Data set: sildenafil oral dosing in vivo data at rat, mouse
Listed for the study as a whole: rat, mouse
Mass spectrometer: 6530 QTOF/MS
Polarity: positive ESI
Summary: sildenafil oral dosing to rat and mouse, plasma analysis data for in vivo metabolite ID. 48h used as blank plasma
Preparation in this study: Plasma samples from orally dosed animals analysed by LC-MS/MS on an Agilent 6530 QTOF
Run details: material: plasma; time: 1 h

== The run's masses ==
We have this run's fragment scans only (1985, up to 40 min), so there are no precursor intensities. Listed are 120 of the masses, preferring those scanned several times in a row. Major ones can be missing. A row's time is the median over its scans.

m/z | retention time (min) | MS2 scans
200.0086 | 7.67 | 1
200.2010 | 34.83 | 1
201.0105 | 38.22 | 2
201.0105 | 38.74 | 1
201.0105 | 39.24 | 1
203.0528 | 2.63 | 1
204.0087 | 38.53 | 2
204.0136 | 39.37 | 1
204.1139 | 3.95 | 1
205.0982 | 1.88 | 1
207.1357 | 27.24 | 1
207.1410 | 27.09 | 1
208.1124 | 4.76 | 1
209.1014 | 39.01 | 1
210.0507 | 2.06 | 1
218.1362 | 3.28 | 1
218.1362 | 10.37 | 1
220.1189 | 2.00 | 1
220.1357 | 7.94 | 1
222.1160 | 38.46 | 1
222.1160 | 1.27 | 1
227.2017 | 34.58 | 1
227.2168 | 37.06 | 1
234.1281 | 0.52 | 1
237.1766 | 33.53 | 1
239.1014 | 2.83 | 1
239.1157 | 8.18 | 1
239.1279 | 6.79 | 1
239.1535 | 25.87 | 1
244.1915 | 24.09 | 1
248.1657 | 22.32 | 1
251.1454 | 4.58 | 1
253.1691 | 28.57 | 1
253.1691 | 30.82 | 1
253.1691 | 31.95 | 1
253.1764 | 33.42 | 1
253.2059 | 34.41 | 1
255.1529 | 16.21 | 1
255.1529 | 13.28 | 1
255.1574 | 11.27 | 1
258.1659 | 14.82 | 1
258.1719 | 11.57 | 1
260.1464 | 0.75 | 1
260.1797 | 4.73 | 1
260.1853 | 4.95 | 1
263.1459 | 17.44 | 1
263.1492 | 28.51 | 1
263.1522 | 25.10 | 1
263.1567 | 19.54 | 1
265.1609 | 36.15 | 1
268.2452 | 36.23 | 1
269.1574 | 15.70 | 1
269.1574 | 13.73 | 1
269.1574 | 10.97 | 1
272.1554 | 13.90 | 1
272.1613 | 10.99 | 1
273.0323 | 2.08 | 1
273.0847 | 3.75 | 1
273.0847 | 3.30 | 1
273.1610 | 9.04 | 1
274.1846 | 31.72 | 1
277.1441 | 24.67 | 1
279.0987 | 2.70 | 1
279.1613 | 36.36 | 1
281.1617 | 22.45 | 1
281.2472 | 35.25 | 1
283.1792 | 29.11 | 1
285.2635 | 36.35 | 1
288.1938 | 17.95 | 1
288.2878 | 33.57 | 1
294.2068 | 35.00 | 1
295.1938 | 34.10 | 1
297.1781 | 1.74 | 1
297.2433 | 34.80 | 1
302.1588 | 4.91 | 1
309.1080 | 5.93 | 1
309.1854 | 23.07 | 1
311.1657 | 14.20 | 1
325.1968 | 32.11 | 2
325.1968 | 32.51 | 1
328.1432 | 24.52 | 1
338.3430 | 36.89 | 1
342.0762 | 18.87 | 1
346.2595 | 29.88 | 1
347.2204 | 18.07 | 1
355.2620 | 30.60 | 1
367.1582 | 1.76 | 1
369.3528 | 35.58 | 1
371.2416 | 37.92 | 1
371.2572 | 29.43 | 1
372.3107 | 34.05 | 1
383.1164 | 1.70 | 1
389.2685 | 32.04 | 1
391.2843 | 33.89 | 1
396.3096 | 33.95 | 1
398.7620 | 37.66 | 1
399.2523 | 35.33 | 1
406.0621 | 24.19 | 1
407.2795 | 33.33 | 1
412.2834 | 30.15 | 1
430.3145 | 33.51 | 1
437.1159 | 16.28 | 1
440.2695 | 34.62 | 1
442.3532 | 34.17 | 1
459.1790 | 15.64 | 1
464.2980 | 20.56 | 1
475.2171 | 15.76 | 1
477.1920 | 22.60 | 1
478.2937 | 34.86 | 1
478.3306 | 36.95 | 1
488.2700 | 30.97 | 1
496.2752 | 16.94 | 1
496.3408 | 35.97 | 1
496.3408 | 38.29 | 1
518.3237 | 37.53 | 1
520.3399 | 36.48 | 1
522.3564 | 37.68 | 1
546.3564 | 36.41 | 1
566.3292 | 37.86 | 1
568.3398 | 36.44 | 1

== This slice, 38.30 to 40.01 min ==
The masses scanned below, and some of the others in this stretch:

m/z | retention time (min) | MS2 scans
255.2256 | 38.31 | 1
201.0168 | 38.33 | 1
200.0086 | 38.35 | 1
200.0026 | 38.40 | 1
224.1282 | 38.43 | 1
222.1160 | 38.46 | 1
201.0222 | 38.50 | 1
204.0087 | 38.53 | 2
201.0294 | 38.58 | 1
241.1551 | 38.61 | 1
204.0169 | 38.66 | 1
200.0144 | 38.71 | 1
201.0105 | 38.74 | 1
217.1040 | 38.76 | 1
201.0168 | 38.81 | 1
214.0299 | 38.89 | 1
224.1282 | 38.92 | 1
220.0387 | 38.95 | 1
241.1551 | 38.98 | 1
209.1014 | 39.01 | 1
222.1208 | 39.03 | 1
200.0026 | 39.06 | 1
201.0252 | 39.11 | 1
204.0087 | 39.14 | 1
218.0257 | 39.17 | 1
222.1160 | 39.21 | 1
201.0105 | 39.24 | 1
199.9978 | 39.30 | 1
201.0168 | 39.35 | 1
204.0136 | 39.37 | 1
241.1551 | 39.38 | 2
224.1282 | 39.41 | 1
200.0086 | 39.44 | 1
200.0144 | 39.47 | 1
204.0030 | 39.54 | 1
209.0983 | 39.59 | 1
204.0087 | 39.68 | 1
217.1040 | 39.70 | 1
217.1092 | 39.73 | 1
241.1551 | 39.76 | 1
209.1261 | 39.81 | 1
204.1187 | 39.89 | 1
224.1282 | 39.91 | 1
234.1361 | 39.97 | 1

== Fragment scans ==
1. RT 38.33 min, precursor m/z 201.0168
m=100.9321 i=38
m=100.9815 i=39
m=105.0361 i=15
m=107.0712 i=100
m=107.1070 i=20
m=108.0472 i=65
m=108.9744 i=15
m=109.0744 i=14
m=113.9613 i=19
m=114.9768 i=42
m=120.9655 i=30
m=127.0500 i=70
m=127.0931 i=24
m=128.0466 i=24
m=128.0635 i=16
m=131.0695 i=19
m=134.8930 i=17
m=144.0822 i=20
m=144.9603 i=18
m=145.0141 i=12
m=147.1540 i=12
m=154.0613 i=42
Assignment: Formula: undetermined. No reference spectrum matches.

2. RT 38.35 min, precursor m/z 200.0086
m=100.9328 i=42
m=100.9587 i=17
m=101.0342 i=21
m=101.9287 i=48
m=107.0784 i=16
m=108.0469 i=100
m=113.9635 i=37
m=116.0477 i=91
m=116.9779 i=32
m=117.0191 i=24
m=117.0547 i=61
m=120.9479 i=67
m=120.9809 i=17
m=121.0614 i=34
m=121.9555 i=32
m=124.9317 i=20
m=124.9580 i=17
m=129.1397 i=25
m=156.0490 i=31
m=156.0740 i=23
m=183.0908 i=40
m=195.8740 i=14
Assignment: Formula: undetermined. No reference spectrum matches.

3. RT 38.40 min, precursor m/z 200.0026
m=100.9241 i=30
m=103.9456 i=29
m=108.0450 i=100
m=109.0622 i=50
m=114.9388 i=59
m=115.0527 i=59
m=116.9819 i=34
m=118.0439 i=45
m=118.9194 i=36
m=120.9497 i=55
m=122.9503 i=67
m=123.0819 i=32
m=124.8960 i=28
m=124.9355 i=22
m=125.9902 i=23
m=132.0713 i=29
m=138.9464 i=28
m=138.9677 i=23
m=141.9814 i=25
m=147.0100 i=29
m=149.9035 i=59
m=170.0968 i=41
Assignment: Formula: undetermined. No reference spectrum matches.

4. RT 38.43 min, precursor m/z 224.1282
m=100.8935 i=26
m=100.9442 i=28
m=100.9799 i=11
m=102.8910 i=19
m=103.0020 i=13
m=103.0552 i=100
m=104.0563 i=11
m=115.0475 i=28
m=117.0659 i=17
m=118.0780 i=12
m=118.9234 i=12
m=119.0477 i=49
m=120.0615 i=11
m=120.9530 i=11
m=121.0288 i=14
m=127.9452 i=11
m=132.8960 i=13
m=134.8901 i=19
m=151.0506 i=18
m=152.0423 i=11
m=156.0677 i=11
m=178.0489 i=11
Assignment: Best ion formula, uncertain: C12H18NO3+. A better scan would help confirm this. Much of the strong signal is not assigned to this ion.

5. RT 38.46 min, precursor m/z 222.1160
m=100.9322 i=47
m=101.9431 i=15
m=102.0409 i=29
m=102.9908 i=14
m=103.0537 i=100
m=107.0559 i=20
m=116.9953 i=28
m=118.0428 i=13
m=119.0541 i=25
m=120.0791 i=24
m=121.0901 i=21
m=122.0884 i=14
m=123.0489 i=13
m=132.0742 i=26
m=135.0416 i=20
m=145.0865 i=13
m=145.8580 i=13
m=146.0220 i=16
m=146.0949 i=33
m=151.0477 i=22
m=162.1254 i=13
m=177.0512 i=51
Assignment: Low-mass fragments fit 145.0865 C7H13O3+. Formula: undetermined. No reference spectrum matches.

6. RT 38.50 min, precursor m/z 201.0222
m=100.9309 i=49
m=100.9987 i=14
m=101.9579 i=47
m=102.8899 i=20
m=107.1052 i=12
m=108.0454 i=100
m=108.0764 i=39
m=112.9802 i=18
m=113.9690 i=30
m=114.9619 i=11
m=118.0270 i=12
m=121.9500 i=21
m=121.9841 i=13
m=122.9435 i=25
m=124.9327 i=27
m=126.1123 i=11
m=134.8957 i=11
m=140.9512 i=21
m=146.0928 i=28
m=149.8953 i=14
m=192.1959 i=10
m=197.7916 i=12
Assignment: Likely inorganic or metal-containing ion. (p = 0.65)

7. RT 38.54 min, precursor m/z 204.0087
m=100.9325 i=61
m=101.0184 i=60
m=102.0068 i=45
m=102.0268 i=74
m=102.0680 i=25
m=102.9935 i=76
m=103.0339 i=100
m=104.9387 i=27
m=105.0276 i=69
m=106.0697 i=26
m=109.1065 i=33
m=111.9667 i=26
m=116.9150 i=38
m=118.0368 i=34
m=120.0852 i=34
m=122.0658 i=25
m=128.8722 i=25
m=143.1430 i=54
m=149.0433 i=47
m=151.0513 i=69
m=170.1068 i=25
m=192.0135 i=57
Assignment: Formula: undetermined. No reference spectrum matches.

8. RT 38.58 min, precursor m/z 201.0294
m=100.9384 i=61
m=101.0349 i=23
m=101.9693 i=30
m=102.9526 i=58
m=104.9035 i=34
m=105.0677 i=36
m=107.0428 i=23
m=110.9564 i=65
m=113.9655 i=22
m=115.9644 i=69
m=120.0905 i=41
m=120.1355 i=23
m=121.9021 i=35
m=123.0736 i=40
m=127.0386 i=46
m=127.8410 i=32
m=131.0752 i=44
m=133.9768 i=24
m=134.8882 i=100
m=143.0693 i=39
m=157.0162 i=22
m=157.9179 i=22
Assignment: Low-mass fragments fit 127.0386 C6H7O3+. Formula: undetermined. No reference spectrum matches.

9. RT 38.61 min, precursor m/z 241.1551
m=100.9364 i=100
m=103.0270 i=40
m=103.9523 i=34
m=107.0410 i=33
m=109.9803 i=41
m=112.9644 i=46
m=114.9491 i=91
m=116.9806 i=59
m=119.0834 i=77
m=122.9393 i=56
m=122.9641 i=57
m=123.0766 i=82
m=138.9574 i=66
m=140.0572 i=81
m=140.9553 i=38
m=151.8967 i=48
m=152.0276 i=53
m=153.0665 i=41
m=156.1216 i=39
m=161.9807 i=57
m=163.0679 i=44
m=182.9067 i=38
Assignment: Best ion formula, uncertain: C12H21N2O3+. Much of the strong signal is not assigned to this ion.

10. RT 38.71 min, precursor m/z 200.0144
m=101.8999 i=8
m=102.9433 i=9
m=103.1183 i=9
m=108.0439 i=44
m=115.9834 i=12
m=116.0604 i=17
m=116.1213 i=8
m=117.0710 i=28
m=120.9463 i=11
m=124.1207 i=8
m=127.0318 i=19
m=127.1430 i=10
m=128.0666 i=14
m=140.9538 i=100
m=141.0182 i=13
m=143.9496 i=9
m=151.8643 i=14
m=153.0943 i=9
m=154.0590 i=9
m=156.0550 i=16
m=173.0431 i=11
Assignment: Low-mass fragments fit 141.0182 C6H5O4+. Formula: undetermined. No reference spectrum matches.

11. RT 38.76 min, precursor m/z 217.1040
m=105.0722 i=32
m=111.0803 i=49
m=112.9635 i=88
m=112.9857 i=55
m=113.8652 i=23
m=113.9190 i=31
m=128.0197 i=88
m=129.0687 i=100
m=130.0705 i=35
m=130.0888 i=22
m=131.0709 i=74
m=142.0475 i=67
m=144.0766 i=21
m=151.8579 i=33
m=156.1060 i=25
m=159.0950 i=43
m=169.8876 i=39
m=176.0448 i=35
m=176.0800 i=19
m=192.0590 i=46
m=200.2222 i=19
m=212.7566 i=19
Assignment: Low-mass fragments fit 144.0766 C5H10N3O2+. Formula: undetermined. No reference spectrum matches.

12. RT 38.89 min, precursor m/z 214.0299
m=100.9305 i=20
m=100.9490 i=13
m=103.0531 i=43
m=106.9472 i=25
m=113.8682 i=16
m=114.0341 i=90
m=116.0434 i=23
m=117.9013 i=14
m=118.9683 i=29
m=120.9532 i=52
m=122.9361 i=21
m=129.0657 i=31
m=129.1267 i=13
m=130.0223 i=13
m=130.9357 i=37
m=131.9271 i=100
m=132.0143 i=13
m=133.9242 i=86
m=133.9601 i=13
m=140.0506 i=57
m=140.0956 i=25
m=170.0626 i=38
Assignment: Formula: undetermined. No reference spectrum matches.

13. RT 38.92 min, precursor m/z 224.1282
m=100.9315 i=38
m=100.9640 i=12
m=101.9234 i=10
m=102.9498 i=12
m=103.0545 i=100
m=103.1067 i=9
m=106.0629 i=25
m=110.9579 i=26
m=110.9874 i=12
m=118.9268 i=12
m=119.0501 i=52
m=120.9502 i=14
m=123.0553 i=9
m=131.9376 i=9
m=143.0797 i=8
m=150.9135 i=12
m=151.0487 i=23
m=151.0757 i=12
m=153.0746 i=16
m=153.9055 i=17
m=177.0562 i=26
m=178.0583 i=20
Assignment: Best ion formula, uncertain: C12H18NO3+. Much of the strong signal is not assigned to this ion.

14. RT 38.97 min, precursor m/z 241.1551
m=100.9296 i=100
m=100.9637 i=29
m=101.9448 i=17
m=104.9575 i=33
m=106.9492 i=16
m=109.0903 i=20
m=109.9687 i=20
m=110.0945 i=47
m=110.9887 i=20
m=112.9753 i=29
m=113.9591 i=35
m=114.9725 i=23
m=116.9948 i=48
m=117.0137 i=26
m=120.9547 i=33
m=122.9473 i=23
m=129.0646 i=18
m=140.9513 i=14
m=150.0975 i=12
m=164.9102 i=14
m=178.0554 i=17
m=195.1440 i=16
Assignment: Best ion formula, uncertain: C12H21N2O3+. Much of the strong signal is not assigned to this ion.

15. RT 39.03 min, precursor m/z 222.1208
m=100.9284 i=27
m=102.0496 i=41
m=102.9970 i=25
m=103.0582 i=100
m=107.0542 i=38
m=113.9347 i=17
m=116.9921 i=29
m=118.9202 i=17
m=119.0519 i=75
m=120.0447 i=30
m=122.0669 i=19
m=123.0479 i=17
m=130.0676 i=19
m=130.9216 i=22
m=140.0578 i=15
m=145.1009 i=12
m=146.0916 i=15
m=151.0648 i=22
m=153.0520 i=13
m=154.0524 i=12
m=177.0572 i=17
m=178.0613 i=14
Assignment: Formula: undetermined. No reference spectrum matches.

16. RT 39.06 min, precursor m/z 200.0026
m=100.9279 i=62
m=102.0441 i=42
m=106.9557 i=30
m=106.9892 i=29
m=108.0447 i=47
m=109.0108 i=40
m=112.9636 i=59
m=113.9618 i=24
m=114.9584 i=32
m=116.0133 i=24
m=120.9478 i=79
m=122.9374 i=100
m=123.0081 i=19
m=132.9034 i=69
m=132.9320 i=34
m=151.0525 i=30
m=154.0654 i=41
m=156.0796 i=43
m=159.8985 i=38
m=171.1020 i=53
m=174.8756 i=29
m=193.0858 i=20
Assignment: Low-mass fragments fit 108.0447 C6H6NO+. Formula: undetermined. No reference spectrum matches.

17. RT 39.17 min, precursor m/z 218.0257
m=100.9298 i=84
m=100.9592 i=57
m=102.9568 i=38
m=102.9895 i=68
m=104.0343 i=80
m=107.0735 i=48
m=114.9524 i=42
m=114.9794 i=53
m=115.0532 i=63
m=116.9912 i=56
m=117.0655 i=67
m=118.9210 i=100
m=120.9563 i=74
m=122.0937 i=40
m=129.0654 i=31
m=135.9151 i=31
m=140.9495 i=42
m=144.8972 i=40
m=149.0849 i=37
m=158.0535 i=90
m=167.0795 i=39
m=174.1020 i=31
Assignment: Low-mass fragments fit 104.0343 C3H6NO3+. Formula: undetermined. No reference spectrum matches.

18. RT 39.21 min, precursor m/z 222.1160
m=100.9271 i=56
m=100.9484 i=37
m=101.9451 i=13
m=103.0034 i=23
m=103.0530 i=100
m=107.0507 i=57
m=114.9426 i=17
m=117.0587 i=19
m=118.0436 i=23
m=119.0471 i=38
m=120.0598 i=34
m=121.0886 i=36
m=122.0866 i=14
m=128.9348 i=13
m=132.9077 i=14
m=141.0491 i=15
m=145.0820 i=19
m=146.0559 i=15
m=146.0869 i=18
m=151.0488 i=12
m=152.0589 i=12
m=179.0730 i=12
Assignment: Formula: undetermined. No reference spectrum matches.

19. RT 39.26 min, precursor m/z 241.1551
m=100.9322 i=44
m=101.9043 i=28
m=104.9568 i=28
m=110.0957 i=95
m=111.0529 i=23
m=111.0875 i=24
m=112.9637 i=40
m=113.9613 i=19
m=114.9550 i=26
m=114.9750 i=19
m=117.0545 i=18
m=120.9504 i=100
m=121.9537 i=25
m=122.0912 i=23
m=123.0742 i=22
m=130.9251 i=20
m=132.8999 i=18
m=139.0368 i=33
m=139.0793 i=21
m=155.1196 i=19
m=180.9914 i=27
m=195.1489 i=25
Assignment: Best ion formula, uncertain: C12H21N2O3+. Much of the strong signal is not assigned to this ion.

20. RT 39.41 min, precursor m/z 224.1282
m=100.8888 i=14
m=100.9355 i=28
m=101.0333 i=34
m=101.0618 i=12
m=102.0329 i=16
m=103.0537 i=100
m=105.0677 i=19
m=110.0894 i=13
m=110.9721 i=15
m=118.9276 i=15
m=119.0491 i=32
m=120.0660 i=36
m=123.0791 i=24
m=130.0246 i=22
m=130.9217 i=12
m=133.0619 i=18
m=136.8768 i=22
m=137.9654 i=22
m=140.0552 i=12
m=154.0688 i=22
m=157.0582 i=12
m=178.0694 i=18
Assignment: Best ion formula, uncertain: C12H18NO3+. Much of the strong signal is not assigned to this ion.

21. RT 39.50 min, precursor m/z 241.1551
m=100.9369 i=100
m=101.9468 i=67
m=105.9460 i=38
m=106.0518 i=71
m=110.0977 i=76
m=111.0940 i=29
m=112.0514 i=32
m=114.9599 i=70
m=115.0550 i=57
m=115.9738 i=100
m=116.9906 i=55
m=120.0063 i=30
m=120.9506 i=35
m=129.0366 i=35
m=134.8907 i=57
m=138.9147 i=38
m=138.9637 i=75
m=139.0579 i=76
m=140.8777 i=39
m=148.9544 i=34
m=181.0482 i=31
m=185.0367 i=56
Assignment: Best ion formula, uncertain: C12H21N2O3+. Another ion of the same compound would help confirm this. Much of the strong signal is not assigned to this ion.

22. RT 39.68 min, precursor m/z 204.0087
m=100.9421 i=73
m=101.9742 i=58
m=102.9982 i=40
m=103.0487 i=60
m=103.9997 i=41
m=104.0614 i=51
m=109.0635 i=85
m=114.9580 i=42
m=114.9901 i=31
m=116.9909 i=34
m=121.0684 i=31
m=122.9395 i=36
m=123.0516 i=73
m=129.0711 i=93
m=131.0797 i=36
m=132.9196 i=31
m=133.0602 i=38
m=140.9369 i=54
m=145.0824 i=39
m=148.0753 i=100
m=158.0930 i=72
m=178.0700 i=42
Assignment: Formula: undetermined. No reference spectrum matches.

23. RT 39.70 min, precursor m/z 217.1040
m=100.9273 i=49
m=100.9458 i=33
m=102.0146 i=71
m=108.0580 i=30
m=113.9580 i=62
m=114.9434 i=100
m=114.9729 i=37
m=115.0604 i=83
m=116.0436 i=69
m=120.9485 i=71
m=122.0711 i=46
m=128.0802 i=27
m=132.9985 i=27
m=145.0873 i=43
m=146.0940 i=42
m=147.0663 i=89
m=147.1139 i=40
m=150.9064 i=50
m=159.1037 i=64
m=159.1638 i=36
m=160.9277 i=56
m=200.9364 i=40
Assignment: Low-mass fragments fit 122.0711 C6H8N3+. Formula: undetermined. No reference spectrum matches.

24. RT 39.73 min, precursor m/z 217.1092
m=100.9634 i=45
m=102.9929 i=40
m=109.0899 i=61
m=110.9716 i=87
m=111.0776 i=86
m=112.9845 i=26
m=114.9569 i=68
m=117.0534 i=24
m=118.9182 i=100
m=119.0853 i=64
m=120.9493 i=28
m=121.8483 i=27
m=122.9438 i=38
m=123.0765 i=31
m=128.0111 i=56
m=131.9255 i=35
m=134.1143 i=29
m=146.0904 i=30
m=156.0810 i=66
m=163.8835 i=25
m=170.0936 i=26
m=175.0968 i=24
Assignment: Low-mass fragments fit 156.0810 C11H10N+. Formula: undetermined. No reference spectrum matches.

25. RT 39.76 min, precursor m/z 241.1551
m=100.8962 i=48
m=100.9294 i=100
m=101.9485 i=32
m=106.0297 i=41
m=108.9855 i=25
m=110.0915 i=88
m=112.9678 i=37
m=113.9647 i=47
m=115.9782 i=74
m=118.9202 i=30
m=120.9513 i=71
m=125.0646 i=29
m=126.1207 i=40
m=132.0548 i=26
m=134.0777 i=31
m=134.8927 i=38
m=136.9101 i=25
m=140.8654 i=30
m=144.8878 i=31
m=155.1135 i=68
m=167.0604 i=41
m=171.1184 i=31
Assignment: Best ion formula, uncertain: C12H21N2O3+. Much of the strong signal is not assigned to this ion.

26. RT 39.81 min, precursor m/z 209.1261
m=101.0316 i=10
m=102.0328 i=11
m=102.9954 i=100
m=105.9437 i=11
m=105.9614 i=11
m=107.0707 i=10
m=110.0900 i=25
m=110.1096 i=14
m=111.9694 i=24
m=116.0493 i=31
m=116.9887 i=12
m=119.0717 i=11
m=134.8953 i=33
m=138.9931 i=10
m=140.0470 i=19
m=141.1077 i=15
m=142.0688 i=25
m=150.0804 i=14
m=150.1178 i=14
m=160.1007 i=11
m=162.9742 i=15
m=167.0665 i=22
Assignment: Formula: undetermined. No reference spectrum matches.

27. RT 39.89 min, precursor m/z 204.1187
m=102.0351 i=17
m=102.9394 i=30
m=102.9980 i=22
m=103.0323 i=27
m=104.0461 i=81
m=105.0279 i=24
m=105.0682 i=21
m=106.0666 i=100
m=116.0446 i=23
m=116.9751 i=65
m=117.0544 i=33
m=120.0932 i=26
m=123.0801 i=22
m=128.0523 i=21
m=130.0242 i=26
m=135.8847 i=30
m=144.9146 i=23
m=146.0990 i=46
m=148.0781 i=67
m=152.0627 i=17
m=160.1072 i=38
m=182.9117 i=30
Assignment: Formula: undetermined. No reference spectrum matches.

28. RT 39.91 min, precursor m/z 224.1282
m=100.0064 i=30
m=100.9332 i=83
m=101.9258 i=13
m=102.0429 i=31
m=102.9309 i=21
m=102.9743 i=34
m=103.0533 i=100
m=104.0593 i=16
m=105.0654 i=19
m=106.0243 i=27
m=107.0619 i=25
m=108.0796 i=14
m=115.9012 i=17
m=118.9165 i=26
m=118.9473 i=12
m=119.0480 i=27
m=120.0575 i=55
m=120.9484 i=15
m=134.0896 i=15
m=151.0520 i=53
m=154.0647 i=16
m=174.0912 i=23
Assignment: Best ion formula, uncertain: C12H18NO3+. A better scan would help confirm this. Much of the strong signal is not assigned to this ion.

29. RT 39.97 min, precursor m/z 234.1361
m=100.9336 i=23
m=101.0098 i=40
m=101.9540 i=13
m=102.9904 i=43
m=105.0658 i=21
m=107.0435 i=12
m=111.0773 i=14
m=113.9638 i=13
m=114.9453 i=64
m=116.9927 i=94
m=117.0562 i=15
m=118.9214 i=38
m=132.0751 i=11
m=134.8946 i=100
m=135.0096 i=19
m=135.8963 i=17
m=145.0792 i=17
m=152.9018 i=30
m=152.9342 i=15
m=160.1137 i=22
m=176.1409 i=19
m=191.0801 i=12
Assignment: Formula: undetermined. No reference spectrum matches.

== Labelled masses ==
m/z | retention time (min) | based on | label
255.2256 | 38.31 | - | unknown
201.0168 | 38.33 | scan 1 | unknown
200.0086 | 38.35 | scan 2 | unknown
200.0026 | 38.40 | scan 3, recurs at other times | unknown (perhaps background, or a peak's tail)
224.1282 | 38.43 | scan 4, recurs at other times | tentatively C12H18NO3+ (the spectrum may be mixed) (perhaps background, or a peak's tail)
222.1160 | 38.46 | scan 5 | unknown
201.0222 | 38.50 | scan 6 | probably an inorganic or metal-containing ion
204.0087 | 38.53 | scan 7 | unknown
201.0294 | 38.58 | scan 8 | unknown
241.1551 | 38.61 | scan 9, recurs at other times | tentatively C12H21N2O3+ (the spectrum may be mixed) (perhaps background, or a peak's tail)
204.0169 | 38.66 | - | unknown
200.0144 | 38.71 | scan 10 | unknown
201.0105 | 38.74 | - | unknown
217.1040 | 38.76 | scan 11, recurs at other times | unknown (perhaps background, or a peak's tail)
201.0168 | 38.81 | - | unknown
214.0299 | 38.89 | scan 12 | unknown
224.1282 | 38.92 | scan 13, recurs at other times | tentatively C12H18NO3+ (the spectrum may be mixed) (perhaps background, or a peak's tail)
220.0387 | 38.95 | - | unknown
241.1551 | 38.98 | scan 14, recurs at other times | tentatively C12H21N2O3+ (the spectrum may be mixed) (perhaps background, or a peak's tail)
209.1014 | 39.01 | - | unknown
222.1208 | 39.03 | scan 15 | unknown
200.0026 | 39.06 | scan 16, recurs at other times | unknown (perhaps background, or a peak's tail)
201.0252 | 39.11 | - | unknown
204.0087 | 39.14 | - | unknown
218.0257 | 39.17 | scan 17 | unknown
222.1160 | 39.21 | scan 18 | unknown
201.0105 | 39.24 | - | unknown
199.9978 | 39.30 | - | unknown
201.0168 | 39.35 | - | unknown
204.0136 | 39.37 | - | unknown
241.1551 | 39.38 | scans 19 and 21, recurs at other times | tentatively C12H21N2O3+ (the spectrum may be mixed) (perhaps background, or a peak's tail)
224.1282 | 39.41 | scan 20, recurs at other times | tentatively C12H18NO3+ (the spectrum may be mixed) (perhaps background, or a peak's tail)
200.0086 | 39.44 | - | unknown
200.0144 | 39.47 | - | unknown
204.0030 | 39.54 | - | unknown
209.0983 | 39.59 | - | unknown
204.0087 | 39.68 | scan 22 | unknown
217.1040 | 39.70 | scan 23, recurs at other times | unknown (perhaps background, or a peak's tail)
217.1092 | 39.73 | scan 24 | unknown
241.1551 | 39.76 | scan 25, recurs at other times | tentatively C12H21N2O3+ (the spectrum may be mixed) (perhaps background, or a peak's tail)
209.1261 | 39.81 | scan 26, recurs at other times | unknown (perhaps background, or a peak's tail)
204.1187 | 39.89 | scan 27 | unknown
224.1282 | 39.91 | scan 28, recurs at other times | tentatively C12H18NO3+ (the spectrum may be mixed) (perhaps background, or a peak's tail)
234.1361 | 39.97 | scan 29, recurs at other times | unknown (perhaps background, or a peak's tail)